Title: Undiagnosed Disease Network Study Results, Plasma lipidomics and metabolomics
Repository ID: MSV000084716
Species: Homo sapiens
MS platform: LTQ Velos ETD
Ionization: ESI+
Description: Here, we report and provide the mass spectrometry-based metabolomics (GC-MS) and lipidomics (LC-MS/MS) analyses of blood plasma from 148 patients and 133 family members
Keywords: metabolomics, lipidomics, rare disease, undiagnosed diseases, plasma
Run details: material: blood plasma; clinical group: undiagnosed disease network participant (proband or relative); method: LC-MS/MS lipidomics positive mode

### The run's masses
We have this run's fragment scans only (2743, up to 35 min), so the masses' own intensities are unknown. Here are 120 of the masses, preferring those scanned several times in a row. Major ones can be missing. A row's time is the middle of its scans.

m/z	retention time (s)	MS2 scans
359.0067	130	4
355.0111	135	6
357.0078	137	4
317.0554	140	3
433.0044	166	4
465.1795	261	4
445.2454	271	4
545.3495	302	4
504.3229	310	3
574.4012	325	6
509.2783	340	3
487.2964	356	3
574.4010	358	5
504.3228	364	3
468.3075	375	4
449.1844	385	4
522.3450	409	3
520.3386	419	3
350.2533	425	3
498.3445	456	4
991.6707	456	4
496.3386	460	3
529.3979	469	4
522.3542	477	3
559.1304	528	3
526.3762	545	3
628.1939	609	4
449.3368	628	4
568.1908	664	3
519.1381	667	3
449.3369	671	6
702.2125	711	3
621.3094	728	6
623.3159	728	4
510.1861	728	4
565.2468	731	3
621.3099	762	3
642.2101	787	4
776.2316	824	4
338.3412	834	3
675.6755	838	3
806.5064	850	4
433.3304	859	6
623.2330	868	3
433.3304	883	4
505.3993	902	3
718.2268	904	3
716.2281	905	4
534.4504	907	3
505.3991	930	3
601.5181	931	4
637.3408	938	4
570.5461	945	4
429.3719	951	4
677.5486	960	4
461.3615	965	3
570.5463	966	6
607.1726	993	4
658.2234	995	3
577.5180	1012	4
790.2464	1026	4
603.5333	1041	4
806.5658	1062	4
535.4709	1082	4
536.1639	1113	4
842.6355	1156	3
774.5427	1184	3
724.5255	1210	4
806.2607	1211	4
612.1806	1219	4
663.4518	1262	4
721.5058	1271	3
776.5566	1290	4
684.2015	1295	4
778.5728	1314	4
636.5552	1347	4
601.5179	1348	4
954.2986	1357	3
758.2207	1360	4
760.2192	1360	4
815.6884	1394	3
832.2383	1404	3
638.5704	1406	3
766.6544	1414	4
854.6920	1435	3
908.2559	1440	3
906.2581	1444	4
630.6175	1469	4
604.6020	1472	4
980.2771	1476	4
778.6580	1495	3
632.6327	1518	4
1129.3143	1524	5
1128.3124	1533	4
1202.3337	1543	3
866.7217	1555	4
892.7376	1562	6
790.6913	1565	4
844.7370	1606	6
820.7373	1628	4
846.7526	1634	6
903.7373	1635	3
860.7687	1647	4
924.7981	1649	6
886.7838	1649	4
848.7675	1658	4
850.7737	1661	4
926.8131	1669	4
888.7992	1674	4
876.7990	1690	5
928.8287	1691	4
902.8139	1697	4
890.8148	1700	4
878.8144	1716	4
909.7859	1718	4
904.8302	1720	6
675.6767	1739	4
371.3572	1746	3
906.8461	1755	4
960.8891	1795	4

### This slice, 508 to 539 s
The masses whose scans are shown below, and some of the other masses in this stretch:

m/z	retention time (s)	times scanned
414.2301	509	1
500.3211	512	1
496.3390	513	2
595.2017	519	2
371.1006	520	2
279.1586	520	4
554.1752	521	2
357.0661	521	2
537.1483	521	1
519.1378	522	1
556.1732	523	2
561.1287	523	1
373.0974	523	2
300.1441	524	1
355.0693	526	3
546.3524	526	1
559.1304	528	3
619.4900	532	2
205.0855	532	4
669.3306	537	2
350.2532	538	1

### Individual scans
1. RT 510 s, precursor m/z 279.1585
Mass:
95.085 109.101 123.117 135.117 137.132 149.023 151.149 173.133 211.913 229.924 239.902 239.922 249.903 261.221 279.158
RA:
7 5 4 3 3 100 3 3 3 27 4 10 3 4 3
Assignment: Ion C16H23O4+, likely [M+H]+ of C16H22O4; structure open. Confidence 0.94. Class: Benzene and substituted derivatives.
Annotated peaks: 279.158 C16H23O4+ precursor | 149.023 C8H5O3+ | 109.101 C8H13+ | 95.085 C7H11+

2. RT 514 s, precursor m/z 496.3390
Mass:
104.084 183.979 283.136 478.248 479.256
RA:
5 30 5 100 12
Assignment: Tentative composition C24H51NO7P+. Much of the strong signal is not assigned to this ion.

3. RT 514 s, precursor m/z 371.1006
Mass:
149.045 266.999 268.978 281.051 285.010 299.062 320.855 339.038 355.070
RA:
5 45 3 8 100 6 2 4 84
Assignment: Likely siloxane background ion. A better scan would help confirm this. Confidence 0.93.

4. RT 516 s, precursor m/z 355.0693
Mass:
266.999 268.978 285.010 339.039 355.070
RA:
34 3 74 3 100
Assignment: Likely siloxane background ion. Confidence 0.95.

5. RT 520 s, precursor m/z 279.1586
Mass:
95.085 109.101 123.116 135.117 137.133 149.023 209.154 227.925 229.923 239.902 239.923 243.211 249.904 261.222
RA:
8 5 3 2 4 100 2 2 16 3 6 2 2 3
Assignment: Ion C16H23O4+, likely [M+H]+ of C16H22O4; structure open. Confidence 0.95. Class: Benzene and substituted derivatives.
Annotated peaks: 149.023 C8H5O3+ | 137.133 C10H17+ | 109.101 C8H13+ | 95.085 C7H11+

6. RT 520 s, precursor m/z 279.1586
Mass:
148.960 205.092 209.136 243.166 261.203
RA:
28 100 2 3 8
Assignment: Composition C16H23O4+; not identified further. A better scan would help confirm this. Much of the strong signal is not assigned to this ion.

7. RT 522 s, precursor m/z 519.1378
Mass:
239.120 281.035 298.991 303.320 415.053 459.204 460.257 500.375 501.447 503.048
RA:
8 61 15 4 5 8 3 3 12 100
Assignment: Likely siloxane background ion. A better scan would help confirm this. Confidence 0.93.

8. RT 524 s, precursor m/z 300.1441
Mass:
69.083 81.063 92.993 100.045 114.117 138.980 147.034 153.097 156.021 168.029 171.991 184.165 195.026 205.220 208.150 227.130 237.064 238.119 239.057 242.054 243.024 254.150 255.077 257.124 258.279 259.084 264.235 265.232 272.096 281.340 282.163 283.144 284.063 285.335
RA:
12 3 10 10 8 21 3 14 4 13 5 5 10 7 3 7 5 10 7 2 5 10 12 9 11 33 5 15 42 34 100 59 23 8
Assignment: Tentative composition C15H18N5O2+. A better scan would help confirm this. Much of the strong signal is not assigned to this ion.

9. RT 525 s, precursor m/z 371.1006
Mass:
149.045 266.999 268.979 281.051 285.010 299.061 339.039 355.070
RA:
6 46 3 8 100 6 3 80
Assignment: Likely siloxane background ion. A better scan would help confirm this. Confidence 0.93.

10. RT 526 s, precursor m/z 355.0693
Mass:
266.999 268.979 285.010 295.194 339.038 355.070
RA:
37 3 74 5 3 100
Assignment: Likely siloxane background ion. Confidence 0.95.

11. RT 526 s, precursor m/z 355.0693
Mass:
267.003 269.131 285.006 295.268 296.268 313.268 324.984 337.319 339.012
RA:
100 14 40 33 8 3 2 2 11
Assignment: Likely siloxane background ion. A better scan would help confirm this. Confidence 0.93.

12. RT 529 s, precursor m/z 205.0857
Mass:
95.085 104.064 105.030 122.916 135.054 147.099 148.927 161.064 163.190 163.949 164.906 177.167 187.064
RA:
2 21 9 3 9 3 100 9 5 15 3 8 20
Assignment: Tentative composition C12H13O3+. A better scan would help confirm this. Much of the strong signal is not assigned to this ion.

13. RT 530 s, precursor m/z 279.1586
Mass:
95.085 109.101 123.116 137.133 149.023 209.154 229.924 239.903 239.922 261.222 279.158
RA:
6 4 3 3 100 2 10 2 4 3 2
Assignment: [M+H]+ of C16H22O4; a weak lead is Dibutyl phthalate, CCCCOC(=O)c1ccccc1C(=O)OCCCC or something close to it. Confidence 0.50. Class: Benzene and substituted derivatives.
Annotated peaks: 279.158 C16H23O4+ precursor | 149.023 C8H5O3+ | 109.101 C8H13+ | 95.085 C7H11+

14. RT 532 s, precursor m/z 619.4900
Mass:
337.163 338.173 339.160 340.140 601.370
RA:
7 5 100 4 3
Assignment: Tentative composition C36H68NaO6+. A better scan would help confirm this.

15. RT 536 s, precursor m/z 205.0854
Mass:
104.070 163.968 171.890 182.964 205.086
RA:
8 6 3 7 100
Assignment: Tentative composition C12H13O3+.

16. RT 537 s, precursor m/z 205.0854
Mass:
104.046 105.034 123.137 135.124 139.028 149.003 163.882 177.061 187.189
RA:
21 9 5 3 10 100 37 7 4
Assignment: Tentative composition C12H13O3+. A better scan would help confirm this. Much of the strong signal is not assigned to this ion.

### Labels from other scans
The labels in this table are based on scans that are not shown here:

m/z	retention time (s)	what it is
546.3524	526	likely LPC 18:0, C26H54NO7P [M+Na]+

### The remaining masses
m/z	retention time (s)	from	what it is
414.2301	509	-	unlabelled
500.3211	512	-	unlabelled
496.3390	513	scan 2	tentatively C24H51NO7P+ (the spectrum may be mixed)
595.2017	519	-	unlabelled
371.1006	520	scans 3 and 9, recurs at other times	probably a siloxane background ion (perhaps background, or a peak's tail)
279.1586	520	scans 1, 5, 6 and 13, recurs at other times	tentatively Dibutyl phthalate or an isomer, C16H22O4 [M+H]+, usually a lab contaminant (perhaps background, or a peak's tail)
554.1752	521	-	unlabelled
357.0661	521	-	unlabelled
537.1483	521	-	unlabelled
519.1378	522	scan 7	probably a siloxane background ion
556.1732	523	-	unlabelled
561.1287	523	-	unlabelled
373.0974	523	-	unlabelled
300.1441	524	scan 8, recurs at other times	tentatively C15H18N5O2+ (the spectrum may be mixed) (perhaps background, or a peak's tail)
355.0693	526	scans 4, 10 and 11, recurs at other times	probably a siloxane background ion (perhaps background, or a peak's tail)
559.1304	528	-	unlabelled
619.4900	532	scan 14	tentatively C36H68NaO6+
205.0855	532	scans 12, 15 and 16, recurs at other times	tentatively C12H13O3+ (the spectrum may be mixed) (perhaps background, or a peak's tail)
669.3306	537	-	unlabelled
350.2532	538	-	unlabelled